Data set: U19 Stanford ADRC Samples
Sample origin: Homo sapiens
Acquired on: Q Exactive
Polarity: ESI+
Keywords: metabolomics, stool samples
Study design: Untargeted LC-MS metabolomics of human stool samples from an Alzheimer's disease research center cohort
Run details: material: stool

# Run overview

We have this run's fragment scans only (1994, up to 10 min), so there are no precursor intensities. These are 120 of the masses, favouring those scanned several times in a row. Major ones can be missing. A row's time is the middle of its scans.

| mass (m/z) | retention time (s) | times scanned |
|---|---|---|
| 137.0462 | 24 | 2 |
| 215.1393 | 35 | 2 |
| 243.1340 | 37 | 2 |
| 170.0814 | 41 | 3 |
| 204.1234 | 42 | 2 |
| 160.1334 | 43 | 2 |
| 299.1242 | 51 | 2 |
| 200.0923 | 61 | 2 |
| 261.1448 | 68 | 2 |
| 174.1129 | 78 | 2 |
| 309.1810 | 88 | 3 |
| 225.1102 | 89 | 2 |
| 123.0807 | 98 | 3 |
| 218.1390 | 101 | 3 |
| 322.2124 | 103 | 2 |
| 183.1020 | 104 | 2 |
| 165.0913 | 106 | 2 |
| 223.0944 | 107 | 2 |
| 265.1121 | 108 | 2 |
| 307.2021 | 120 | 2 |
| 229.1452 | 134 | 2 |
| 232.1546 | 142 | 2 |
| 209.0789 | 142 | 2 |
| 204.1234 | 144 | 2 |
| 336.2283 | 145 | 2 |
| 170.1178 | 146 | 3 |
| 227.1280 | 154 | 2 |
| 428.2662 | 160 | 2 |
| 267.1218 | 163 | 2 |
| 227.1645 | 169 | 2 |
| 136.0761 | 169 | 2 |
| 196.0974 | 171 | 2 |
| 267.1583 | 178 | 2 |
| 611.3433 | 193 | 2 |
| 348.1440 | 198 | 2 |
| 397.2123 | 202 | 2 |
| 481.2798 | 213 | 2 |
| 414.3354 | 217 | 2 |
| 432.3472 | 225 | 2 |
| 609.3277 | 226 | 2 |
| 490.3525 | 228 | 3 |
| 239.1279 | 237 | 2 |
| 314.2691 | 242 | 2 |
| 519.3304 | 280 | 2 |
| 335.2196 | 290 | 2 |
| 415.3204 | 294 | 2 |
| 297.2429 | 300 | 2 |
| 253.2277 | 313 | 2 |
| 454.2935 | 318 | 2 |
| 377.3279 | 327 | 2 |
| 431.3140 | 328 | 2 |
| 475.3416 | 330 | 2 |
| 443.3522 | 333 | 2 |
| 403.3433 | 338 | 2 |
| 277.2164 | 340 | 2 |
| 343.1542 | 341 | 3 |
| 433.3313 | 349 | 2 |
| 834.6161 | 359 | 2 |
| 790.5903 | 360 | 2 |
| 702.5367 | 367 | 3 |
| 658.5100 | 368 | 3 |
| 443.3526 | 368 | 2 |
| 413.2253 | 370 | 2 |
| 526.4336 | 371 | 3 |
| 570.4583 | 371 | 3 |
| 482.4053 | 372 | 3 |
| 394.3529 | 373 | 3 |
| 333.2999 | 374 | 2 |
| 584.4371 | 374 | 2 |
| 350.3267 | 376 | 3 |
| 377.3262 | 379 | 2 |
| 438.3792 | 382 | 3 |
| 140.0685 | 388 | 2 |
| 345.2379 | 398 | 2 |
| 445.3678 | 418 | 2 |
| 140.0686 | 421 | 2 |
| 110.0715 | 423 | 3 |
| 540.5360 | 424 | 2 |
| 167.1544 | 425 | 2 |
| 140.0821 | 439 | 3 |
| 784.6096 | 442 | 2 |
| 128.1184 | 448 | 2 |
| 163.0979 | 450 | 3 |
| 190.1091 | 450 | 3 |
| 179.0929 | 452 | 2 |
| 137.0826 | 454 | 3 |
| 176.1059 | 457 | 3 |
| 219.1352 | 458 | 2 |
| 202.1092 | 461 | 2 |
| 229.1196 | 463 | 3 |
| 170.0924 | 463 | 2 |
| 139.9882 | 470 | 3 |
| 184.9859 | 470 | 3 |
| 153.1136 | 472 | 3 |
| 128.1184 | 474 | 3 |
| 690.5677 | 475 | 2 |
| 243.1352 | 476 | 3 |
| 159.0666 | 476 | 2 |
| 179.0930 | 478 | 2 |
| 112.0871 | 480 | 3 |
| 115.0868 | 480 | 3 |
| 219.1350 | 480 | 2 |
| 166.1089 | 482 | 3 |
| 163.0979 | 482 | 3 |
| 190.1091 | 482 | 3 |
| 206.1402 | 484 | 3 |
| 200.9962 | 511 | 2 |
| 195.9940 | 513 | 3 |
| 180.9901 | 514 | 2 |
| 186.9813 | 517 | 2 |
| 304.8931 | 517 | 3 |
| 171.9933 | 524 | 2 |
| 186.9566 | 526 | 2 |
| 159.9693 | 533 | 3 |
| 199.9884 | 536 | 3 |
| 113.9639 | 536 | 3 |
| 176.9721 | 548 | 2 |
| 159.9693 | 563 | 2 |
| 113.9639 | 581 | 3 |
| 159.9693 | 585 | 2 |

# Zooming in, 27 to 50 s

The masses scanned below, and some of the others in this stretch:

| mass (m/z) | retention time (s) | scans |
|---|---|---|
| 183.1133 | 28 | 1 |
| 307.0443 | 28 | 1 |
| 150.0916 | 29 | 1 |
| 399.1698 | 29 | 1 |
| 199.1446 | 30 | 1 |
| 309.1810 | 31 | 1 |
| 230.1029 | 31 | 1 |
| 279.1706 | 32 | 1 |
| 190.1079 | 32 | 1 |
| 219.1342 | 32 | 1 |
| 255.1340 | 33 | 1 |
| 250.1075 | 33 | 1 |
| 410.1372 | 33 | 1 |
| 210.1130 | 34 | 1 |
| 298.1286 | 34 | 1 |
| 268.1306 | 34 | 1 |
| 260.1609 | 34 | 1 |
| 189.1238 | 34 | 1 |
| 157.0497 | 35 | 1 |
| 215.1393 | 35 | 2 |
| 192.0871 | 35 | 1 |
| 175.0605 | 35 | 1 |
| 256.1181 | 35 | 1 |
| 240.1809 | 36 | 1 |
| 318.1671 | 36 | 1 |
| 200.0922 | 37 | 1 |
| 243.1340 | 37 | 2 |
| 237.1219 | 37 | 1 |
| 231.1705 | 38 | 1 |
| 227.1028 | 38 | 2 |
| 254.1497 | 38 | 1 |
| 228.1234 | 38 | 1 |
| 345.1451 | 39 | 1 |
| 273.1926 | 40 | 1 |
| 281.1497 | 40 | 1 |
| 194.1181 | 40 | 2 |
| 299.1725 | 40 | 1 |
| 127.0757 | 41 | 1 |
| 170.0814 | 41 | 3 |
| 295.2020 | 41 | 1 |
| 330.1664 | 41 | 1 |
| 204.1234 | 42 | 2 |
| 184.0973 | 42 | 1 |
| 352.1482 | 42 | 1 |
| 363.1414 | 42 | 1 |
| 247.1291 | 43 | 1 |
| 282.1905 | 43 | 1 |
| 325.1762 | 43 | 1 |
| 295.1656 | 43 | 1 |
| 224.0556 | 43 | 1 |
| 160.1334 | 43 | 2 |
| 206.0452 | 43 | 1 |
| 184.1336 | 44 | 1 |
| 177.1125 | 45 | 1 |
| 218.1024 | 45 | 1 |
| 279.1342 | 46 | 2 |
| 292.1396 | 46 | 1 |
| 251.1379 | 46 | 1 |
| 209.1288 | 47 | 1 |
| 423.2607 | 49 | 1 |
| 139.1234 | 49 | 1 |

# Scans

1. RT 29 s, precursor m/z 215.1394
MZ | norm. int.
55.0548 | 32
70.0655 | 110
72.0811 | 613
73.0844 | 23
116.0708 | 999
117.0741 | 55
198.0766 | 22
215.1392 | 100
Neutral formula C10H18N2O3 ([M+H]+); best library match Valylproline, SMILES O=C(C(N)C(C)C)N1CCCC1C(=O)O. Isomers are not excluded. Class: Organic acids and derivatives / Carboxylic acids and derivatives.
Fragment ions:
55.0548 C4H7+
70.0655 C4H8N+ pyrrolinium (proline/pyrrolidine immonium)
72.0811 C4H10N+ valine immonium
116.0708 C5H10NO2+
215.1392 C10H19N2O3+ precursor

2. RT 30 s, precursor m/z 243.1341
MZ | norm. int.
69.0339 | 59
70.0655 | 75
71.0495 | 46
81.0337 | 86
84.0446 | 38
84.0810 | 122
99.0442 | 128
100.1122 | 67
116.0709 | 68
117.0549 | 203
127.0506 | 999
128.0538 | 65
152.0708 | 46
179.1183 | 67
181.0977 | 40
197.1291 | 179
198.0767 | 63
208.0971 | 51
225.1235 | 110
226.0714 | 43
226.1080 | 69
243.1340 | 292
C11H19N2O4+; most likely C11H18N2O4 as [M+H]+. No structure assigned.
Fragment ions:
69.0339 C4H5O+
70.0655 C4H8N+
71.0495 C4H7O+
81.0337 C5H5O+
84.0810 C5H10N+
99.0442 C5H7O2+
100.1122 C6H14N+
116.0709 C5H10NO2+
117.0549 C5H9O3+
127.0506 C5H7N2O2+
152.0708 C8H10NO2+
179.1183 C10H15N2O+
181.0977 C9H13N2O2+
197.1291 C10H17N2O2+
198.0767 C9H12NO4+
208.0971 C11H14NO3+
225.1235 C11H17N2O3+
226.1080 C11H16NO4+
243.1340 C11H19N2O4+ precursor
Possible structures for C11H18N2O4 [M+H]+ (probability):
CC1=CN(C2CC(O)C(CO)O2)C(=O)NC1C: 11%
something else: 89%

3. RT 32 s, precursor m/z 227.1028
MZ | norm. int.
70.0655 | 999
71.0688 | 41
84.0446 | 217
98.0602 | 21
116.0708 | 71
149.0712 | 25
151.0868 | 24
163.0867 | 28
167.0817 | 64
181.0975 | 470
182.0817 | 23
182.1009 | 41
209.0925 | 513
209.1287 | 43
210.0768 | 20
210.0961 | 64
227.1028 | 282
[M+H]+ of C10H14N2O4; probably Cyclo(Pro-Glu), O=C(O)CCC1NC(=O)C2CCCN2C1=O or a near isomer. Class: Carboxylic acids and derivatives.
Fragment ions:
70.0655 C4H8N+
84.0446 C4H6NO+
116.0708 C5H10NO2+
167.0817 C8H11N2O2+
181.0975 C9H13N2O2+
209.0925 C10H13N2O3+
227.1028 C10H15N2O4+ precursor

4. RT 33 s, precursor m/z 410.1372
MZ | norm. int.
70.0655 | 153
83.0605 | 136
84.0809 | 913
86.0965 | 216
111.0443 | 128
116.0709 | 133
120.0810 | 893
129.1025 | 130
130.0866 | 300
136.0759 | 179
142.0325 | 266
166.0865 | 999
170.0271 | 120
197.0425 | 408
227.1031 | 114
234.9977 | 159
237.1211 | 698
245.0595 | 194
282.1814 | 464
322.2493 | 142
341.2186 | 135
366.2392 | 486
Fragments with one fitting formula: 136.0759 C8H10NO+, 130.0866 C6H12NO2+, 129.1025 C6H13N2O+, 120.0810 C8H10N+, 116.0709 C5H10NO2+, 111.0443 C6H7O2+, 86.0965 C5H12N+, 84.0809 C5H10N+, 83.0605 C4H7N2+, 70.0655 C4H8N+. Possible markers: 136.0759 (tyrosine immonium), 120.0810 (phenylalanine immonium), 86.0965 (leucine or isoleucine immonium).

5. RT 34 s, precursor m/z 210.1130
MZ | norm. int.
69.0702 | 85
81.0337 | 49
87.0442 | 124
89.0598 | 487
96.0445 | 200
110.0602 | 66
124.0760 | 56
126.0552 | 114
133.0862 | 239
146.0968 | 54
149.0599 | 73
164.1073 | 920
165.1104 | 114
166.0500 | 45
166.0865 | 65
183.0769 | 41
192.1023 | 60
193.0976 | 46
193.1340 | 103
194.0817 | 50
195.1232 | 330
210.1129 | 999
C11H16NO3+; most likely C11H15NO3 as [M+H]+. No structure assigned.
Fragment ions:
69.0702 C5H9+
81.0337 C5H5O+
87.0442 C4H7O2+
96.0445 C5H6NO+
110.0602 C6H8NO+
124.0760 C7H10NO+
126.0552 C6H8NO2+
146.0968 C10H12N+
149.0599 C9H9O2+
164.1073 C10H14NO+
166.0500 C8H8NO3+
166.0865 C9H12NO2+
192.1023 C11H14NO2+
194.0817 C10H12NO3+
210.1129 C11H16NO3+ precursor

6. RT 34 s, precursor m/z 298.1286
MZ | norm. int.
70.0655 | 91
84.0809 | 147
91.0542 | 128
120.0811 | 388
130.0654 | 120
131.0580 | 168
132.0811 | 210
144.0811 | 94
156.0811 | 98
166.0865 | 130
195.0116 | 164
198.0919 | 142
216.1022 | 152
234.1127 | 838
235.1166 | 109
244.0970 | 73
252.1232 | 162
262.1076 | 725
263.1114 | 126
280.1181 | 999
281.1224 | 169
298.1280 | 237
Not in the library, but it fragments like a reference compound (O=CC(NC(Cc1ccccc1)C(=O)O)C(O)C(O)C(O)CO) offset by -30.0106 = -CH2O. So [M+H]+ of C14H19NO6. The link is tentative.
Fragment ions:
91.0542 C7H7+
120.0811 C8H10N+
130.0654 C9H8N+
132.0811 C9H10N+
144.0811 C10H10N+
156.0811 C11H10N+
166.0865 C9H12NO2+
198.0919 C13H12NO+
216.1022 C13H14NO2+
234.1127 C13H16NO3+
244.0970 C14H14NO3+
252.1232 C13H18NO4+
262.1076 C14H16NO4+
280.1181 C14H18NO5+
298.1280 C14H20NO6+ precursor

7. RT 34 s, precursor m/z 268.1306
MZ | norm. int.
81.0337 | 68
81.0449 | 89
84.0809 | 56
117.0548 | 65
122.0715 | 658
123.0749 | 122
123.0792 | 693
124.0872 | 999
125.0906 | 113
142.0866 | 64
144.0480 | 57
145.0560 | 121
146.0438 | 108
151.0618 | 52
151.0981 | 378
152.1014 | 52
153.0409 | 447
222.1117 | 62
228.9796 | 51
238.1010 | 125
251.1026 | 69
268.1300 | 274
Tentative composition C12H18N3O4+.
Fragment ions:
81.0337 C5H5O+
81.0449 C4H5N2+
84.0809 C5H10N+
117.0548 C5H9O3+
122.0715 C6H8N3+
123.0792 C6H9N3+•
124.0872 C6H10N3+
142.0866 C7H12NO2+
251.1026 C12H15N2O4+
268.1300 C12H18N3O4+ precursor

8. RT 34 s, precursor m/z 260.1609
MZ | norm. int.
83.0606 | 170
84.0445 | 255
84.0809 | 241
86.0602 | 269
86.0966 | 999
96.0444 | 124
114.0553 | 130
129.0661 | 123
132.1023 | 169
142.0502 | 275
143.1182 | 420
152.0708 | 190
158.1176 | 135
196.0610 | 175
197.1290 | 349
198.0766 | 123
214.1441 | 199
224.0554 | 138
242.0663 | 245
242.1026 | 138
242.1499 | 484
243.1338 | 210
Appears at about the same time as scan 2, and the two masses fit one molecule, C11H18N2O4, as [M+H]+ there and [M+NH4]+ here. That would make the ion C11H22N3O4+.
Fragment ions:
83.0606 C4H7N2+
84.0445 C4H6NO+
84.0809 C5H10N+
86.0602 C4H8NO+
86.0966 C5H12N+
96.0444 C5H6NO+
114.0553 C5H8NO2+
129.0661 C5H9N2O2+
132.1023 C6H14NO2+
142.0502 C6H8NO3+
143.1182 C7H15N2O+
152.0708 C8H10NO2+
158.1176 C8H16NO2+
197.1290 C10H17N2O2+
242.1499 C11H20N3O3+
243.1338 C11H19N2O4+

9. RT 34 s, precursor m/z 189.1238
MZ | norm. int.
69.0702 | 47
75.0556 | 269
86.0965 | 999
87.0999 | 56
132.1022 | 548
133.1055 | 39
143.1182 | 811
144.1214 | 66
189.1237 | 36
C8H17N2O3+; most likely C8H16N2O3 as [M+H]+. No structure assigned. Class: Carboxylic acids and derivatives.
Fragment ions:
69.0702 C5H9+
75.0556 C2H7N2O+
86.0965 C5H12N+
132.1022 C6H14NO2+
143.1182 C7H15N2O+
189.1237 C8H17N2O3+ precursor
Possible structures for C8H16N2O3 [M+H]+ (probability):
Gly-Ile, CCC(C)C(NC(=O)CN)C(=O)O: 15%
Gly-Leu, CC(C)CC(NC(=O)CN)C(=O)O: 12%
something else: 73%

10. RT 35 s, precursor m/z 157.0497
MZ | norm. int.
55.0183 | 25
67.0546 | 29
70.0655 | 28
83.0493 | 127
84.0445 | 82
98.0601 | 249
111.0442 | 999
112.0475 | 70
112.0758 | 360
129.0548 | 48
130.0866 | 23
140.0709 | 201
C7H9O4+; most likely C7H8O4 as [M+H]+. No structure assigned.
Fragment ions:
83.0493 C5H7O+
111.0442 C6H7O2+
129.0548 C6H9O3+

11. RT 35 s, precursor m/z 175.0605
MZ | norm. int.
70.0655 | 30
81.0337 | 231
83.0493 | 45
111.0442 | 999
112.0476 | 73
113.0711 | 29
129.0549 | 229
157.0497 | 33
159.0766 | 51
The ion is C7H11O5+.
Fragment ions:
81.0337 C5H5O+
83.0493 C5H7O+
111.0442 C6H7O2+
129.0549 C6H9O3+

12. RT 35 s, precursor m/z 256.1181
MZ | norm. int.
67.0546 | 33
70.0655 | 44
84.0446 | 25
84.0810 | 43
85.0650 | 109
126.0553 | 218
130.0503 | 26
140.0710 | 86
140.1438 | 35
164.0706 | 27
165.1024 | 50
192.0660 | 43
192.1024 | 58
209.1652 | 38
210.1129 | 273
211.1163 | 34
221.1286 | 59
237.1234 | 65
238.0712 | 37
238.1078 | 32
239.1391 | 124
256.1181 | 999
C12H18NO5+; most likely C12H17NO5 as [M+H]+. No structure assigned.
Fragment ions:
67.0546 C5H7+
70.0655 C4H8N+
84.0446 C4H6NO+
84.0810 C5H10N+
85.0650 C5H9O+
126.0553 C6H8NO2+
130.0503 C5H8NO3+
140.0710 C7H10NO2+
140.1438 C9H18N+
164.0706 C9H10NO2+
192.0660 C10H10NO3+
192.1024 C11H14NO2+
210.1129 C11H16NO3+
238.1078 C12H16NO4+
256.1181 C12H18NO5+ precursor

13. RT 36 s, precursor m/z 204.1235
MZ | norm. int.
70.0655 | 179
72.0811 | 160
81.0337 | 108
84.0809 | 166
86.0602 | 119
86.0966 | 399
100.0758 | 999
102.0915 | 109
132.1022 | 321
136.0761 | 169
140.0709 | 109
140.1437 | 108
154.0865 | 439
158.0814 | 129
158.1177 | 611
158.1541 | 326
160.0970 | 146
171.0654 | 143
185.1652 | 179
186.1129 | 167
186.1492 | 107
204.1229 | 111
The ion is C9H18NO4+.
Fragment ions:
70.0655 C4H8N+
72.0811 C4H10N+
81.0337 C5H5O+
84.0809 C5H10N+
86.0602 C4H8NO+
86.0966 C5H12N+
100.0758 C5H10NO+
102.0915 C5H12NO+
132.1022 C6H14NO2+
136.0761 C8H10NO+
140.0709 C7H10NO2+
154.0865 C8H12NO2+
158.0814 C7H12NO3+
158.1177 C8H16NO2+
160.0970 C7H14NO3+
186.1129 C9H16NO3+
204.1229 C9H18NO4+ precursor

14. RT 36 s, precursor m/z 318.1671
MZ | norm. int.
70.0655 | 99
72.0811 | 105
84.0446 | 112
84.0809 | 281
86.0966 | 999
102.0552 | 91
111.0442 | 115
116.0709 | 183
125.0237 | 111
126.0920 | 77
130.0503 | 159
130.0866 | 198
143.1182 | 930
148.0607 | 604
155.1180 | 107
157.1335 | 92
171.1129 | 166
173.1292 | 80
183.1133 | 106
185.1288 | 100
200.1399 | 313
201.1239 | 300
C13H24N3O6+; most likely C13H23N3O6 as [M+H]+. No structure assigned.
Fragment ions:
70.0655 C4H8N+
72.0811 C4H10N+
84.0446 C4H6NO+
84.0809 C5H10N+
86.0966 C5H12N+
102.0552 C4H8NO2+
111.0442 C6H7O2+
116.0709 C5H10NO2+
125.0237 C6H5O3+
126.0920 C7H12NO+
130.0503 C5H8NO3+
130.0866 C6H12NO2+
143.1182 C7H15N2O+
148.0607 C5H10NO4+
155.1180 C8H15N2O+
157.1335 C8H17N2O+
171.1129 C8H15N2O2+
173.1292 C8H17N2O2+
183.1133 C9H15N2O2+
185.1288 C9H17N2O2+
200.1399 C9H18N3O2+
201.1239 C9H17N2O3+

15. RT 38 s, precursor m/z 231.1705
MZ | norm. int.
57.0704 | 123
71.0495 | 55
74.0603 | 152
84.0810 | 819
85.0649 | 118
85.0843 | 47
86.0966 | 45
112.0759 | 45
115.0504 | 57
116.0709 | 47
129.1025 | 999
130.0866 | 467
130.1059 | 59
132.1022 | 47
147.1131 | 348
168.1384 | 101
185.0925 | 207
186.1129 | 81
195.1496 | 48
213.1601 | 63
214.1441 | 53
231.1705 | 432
C11H23N2O3+; most likely C11H22N2O3 as [M+H]+. No structure assigned. Class: Carboxylic acids and derivatives.
Fragment ions:
57.0704 C4H9+
71.0495 C4H7O+
74.0603 C3H8NO+
84.0810 C5H10N+
85.0649 C5H9O+
86.0966 C5H12N+
112.0759 C6H10NO+
115.0504 C4H7N2O2+
116.0709 C5H10NO2+
129.1025 C6H13N2O+
130.0866 C6H12NO2+
132.1022 C6H14NO2+
147.1131 C6H15N2O2+
168.1384 C10H18NO+
186.1129 C9H16NO3+
195.1496 C11H19N2O+
213.1601 C11H21N2O2+
214.1441 C11H20NO3+
231.1705 C11H23N2O3+ precursor
Possible structures for C11H22N2O3 [M+H]+ (probability):
6-amino-2-(3-methylbutanoylamino)hexanoic acid, CC(C)CC(=O)NC(CCCCN)C(=O)O: 11%
something else: 89%

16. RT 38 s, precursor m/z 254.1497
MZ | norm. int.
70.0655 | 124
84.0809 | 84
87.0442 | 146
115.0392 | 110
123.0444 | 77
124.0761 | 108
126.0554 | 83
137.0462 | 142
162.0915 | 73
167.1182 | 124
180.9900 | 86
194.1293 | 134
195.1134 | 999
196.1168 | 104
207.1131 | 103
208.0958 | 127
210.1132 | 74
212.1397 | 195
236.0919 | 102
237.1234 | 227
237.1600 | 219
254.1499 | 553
Tentative composition C12H20N3O3+. Class: Carboxylic acids and derivatives.
Fragment ions:
70.0655 C4H8N+
84.0809 C5H10N+
87.0442 C4H7O2+
115.0392 C5H7O3+
123.0444 C7H7O2+
124.0761 C7H10NO+
126.0554 C6H8NO2+
162.0915 C10H12NO+
167.1182 C9H15N2O+
194.1293 C10H16N3O+
195.1134 C10H15N2O2+
207.1131 C11H15N2O2+
210.1132 C11H16NO3+
212.1397 C10H18N3O2+
237.1234 C12H17N2O3+
254.1499 C12H20N3O3+ precursor

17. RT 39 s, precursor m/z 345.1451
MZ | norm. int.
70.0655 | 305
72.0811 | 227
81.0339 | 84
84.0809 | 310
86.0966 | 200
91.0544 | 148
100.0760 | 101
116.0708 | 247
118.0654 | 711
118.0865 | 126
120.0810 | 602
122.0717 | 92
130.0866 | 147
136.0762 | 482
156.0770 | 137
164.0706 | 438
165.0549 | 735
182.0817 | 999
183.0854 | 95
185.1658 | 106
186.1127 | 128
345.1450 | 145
C18H21N2O5+; most likely C18H20N2O5 as [M+H]+. No structure assigned. Class: Carboxylic acids and derivatives.
Fragment ions:
70.0655 C4H8N+
72.0811 C4H10N+
81.0339 C5H5O+
84.0809 C5H10N+
86.0966 C5H12N+
91.0544 C7H7+
100.0760 C5H10NO+
116.0708 C5H10NO2+
118.0654 C8H8N+
118.0865 C5H12NO2+
120.0810 C8H10N+
130.0866 C6H12NO2+
136.0762 C8H10NO+
164.0706 C9H10NO2+
165.0549 C9H9O3+
182.0817 C9H12NO3+
186.1127 C9H16NO3+
345.1450 C18H21N2O5+ precursor
Possible structures for C18H20N2O5 [M+H]+ (probability):
NC(Cc1ccc(O)cc1)C(=O)OC(c1ccccc1)C(N)C(=O)O: 13%
something else: 87%

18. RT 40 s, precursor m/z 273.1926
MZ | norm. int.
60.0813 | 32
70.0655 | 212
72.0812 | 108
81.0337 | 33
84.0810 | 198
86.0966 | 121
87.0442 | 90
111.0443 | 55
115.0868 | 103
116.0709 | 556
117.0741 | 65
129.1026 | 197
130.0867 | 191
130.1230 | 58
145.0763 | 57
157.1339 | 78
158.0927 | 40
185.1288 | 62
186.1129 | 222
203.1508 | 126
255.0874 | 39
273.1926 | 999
C12H25N4O3+; most likely C12H24N4O3 as [M+H]+. No structure assigned.
Fragment ions:
60.0813 C3H10N+
70.0655 C4H8N+
72.0812 C4H10N+
81.0337 C5H5O+
84.0810 C5H10N+
86.0966 C5H12N+
87.0442 C4H7O2+
111.0443 C6H7O2+
115.0868 C5H11N2O+
116.0709 C5H10NO2+
129.1026 C6H13N2O+
130.0867 C6H12NO2+
130.1230 C7H16NO+
145.0763 C9H9N2+
157.1339 C8H17N2O+
158.0927 C6H12N3O2+
185.1288 C9H17N2O2+
186.1129 C9H16NO3+
203.1508 C8H19N4O2+
273.1926 C12H25N4O3+ precursor

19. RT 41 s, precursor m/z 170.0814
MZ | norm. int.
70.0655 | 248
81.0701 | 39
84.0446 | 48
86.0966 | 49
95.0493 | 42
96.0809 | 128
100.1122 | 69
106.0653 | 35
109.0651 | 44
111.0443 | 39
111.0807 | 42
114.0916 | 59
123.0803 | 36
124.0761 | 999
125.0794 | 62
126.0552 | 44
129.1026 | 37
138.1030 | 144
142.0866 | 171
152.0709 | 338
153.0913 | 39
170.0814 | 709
The ion is C8H12NO3+.
Fragment ions:
70.0655 C4H8N+
84.0446 C4H6NO+
86.0966 C5H12N+
95.0493 C6H7O+
96.0809 C6H10N+
109.0651 C7H9O+
111.0807 C7H11O+
114.0916 C6H12NO+
124.0761 C7H10NO+
126.0552 C6H8NO2+
142.0866 C7H12NO2+
152.0709 C8H10NO2+
170.0814 C8H12NO3+ precursor

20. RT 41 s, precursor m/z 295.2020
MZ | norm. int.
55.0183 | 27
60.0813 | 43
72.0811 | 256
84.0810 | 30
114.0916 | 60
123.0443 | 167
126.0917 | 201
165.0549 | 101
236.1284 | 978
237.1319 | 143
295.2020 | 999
The ion is C16H27N2O3+.
Fragment ions:
60.0813 C3H10N+
72.0811 C4H10N+
114.0916 C6H12NO+
123.0443 C7H7O2+
126.0917 C7H12NO+
165.0549 C9H9O3+
236.1284 C13H18NO3+
295.2020 C16H27N2O3+ precursor

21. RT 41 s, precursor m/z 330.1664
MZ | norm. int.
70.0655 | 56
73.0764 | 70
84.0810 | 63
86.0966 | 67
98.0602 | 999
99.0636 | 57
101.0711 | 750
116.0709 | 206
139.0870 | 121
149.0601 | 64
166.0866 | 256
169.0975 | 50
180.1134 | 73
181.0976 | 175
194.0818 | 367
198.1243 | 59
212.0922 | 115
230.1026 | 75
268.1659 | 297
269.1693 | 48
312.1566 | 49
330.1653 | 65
Tentative composition C14H24N3O6+.
Fragment ions:
70.0655 C4H8N+
73.0764 C3H9N2+
84.0810 C5H10N+
86.0966 C5H12N+
98.0602 C5H8NO+
101.0711 C4H9N2O+
116.0709 C5H10NO2+
139.0870 C7H11N2O+
149.0601 C9H9O2+
166.0866 C9H12NO2+
169.0975 C8H13N2O2+
180.1134 C9H14N3O+
181.0976 C9H13N2O2+
194.0818 C10H12NO3+
198.1243 C9H16N3O2+
212.0922 C10H14NO4+
230.1026 C10H16NO5+
268.1659 C13H22N3O3+
312.1566 C14H22N3O5+
330.1653 C14H24N3O6+ precursor

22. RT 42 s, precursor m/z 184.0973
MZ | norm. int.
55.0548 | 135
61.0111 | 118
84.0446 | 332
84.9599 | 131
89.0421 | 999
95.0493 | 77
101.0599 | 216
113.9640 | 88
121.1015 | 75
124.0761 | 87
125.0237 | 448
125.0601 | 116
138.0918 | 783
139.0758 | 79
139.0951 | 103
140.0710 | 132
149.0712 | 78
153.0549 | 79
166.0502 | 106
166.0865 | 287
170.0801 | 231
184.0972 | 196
The ion is C9H14NO3+.
Fragment ions:
55.0548 C4H7+
84.0446 C4H6NO+
95.0493 C6H7O+
101.0599 C5H9O2+
124.0761 C7H10NO+
125.0237 C6H5O3+
125.0601 C7H9O2+
138.0918 C8H12NO+
139.0758 C8H11O2+
140.0710 C7H10NO2+
153.0549 C8H9O3+
166.0865 C9H12NO2+
184.0972 C9H14NO3+ precursor

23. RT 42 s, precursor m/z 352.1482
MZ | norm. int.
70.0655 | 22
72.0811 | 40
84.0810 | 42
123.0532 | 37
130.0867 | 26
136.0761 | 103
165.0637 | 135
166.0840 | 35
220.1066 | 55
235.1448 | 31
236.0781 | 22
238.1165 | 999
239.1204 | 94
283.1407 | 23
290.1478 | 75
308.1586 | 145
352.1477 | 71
C14H23N3NaO6+; most likely C14H23N3O6 as [M+Na]+. No structure assigned.
Fragment ions:
72.0811 C4H10N+
84.0810 C5H10N+
136.0761 C8H10NO+
165.0637 C6H10N2NaO2+
220.1066 C9H15N3NaO2+
238.1165 C9H17N3NaO3+
290.1478 C13H21N3NaO3+
308.1586 C13H23N3NaO4+
352.1477 C14H23N3NaO6+ precursor

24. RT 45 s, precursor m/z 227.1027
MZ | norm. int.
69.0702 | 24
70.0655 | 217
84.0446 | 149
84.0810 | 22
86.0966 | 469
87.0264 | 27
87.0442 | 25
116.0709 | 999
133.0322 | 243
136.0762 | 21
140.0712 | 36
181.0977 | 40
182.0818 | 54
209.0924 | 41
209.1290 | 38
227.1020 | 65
C10H15N2O4+; most likely C10H14N2O4 as [M+H]+. No structure assigned. Class: Carboxylic acids and derivatives.
Fragment ions:
70.0655 C4H8N+
84.0446 C4H6NO+
86.0966 C5H12N+
116.0709 C5H10NO2+
181.0977 C9H13N2O2+
182.0818 C9H12NO3+
209.0924 C10H13N2O3+
227.1020 C10H15N2O4+ precursor
Possible structures for C10H14N2O4 [M+H]+ (probability):
PyroGlu-Pro, O=C1CCC(C(=O)N2CCCC2C(=O)O)N1: 20%
O=C(O)C1CCC(=O)N1C(=O)C1CCCN1: 6%
something else: 74%

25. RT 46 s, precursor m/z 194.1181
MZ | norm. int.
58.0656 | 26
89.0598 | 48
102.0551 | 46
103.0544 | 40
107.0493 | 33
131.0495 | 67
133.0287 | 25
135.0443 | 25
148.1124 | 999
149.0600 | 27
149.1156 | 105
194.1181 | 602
C11H16NO2+; most likely C11H15NO2 as [M+H]+. No structure assigned. Class: Carboxylic acids and derivatives.
Fragment ions:
102.0551 C4H8NO2+
131.0495 C9H7O+
148.1124 C10H14N+
194.1181 C11H16NO2+ precursor
Possible structures for C11H15NO2 [M+H]+ (probability):
N,N-Dimethyl-phenylalanine, CN(C)C(Cc1ccccc1)C(=O)O: 35%
something else: 65%

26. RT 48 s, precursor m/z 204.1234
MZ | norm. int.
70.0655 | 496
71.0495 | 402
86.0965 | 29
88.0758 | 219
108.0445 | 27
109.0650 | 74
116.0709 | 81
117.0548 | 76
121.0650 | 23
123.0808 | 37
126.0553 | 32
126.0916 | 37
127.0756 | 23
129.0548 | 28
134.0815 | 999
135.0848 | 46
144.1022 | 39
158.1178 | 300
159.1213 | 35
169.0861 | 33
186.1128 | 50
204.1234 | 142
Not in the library, but it fragments like 2 -(Butylamido)-4-hydroxybutanoic acid (CCCC(=O)NC(CCO)C(=O)O) offset by +14.0157 = +CH2. Ion C9H18NO4+, neutral C9H17NO4. The link is tentative.
Fragment ions:
70.0655 C4H8N+
71.0495 C4H7O+
88.0758 C4H10NO+
116.0709 C5H10NO2+
126.0916 C7H12NO+
134.0815 C5H12NO3+
144.1022 C7H14NO2+
158.1178 C8H16NO2+
186.1128 C9H16NO3+
204.1234 C9H18NO4+ precursor

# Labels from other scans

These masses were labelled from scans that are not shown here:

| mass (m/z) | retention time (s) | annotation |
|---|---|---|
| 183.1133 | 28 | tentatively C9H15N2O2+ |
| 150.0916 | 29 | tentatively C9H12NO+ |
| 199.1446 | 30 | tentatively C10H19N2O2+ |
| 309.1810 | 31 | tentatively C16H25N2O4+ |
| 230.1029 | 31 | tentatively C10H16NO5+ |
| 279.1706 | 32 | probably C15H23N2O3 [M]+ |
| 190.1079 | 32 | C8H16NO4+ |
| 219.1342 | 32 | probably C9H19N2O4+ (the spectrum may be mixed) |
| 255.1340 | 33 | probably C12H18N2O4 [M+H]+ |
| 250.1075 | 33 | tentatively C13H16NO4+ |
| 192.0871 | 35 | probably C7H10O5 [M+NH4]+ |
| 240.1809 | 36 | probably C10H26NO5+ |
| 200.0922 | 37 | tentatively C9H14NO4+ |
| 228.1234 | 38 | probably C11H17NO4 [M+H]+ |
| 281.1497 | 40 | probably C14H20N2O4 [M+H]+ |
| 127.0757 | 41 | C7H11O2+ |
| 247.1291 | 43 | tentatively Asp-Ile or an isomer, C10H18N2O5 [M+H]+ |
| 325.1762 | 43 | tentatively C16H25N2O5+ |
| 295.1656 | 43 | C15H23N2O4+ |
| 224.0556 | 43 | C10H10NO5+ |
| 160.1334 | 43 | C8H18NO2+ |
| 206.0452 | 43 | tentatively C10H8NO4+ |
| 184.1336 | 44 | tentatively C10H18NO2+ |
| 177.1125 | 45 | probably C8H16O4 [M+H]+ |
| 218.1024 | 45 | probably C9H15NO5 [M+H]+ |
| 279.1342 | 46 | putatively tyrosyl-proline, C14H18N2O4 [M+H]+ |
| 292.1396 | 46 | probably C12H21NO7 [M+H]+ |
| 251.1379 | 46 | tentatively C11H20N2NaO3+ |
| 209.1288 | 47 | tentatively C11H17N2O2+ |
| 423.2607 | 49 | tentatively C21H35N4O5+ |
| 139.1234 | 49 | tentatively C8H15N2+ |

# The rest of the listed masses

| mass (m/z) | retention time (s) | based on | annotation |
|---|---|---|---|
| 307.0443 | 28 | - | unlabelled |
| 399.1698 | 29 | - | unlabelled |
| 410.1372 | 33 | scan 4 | unlabelled |
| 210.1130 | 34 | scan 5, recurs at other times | probably C11H15NO3 [M+H]+ (perhaps background, or a peak's tail) |
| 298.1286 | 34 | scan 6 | probably C14H19NO6 [M+H]+ |
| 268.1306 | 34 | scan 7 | tentatively C12H18N3O4+ |
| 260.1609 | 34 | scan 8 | probably C11H21N3O4 [M+H]+ |
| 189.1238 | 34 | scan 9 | probably C8H16N2O3 [M+H]+ |
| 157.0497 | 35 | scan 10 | probably C7H8O4 [M+H]+ |
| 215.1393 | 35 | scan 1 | putatively Valylproline, C10H18N2O3 [M+H]+ |
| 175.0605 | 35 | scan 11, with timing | probably [M+H]+ of the molecule that gives 192.0871 (C7H10O5) |
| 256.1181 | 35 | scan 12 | probably C12H17NO5 [M+H]+ |
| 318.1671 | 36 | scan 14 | probably C13H23N3O6 [M+H]+ |
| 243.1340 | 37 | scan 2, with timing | probably [M+H-NH3]+ of the molecule that gives 260.1609 (C11H21N3O4) |
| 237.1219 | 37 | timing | probably [M+Na]+ of the molecule that gives 215.1393 (putatively Valylproline) |
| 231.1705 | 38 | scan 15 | probably C11H22N2O3 [M+H]+ |
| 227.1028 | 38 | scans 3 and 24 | likely Cyclo(Pro-Glu) or an isomer, C10H14N2O4 [M+H]+ |
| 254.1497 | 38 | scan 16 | tentatively C12H20N3O3+ |
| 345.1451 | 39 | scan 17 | probably C18H20N2O5 [M+H]+ |
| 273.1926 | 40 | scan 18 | probably C12H24N4O3 [M+H]+ |
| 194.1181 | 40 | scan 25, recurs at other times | probably C11H15NO2 [M+H]+ (perhaps background, or a peak's tail) |
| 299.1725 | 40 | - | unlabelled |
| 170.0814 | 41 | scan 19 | C8H12NO3+ |
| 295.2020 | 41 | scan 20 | C16H27N2O3+ |
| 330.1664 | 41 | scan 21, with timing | probably [M+H]+ of the molecule that gives 352.1482 (C14H23N3O6) |
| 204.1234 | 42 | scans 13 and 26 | C9H18NO4+ |
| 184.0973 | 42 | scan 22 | C9H14NO3+ |
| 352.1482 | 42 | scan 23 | probably C14H23N3O6 [M+Na]+ |
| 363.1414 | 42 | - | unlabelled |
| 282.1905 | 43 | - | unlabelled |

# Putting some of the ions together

- At 34 s, 2 masses probably come from one molecule, C11H21N3O4: 260.1609 [M+H]+ and 243.1340 [M+H-NH3]+.
- At 35 s, 2 masses probably come from one molecule, putatively Valylproline (C10H18N2O3): 215.1393 [M+H]+ and 237.1219 [M+Na]+.
- At 35 s, 2 masses probably come from one molecule, C7H10O5: 192.0871 [M+NH4]+ and 175.0605 [M+H]+.
- At 42 s, 2 masses probably come from one molecule, C14H23N3O6: 352.1482 [M+Na]+ and 330.1664 [M+H]+.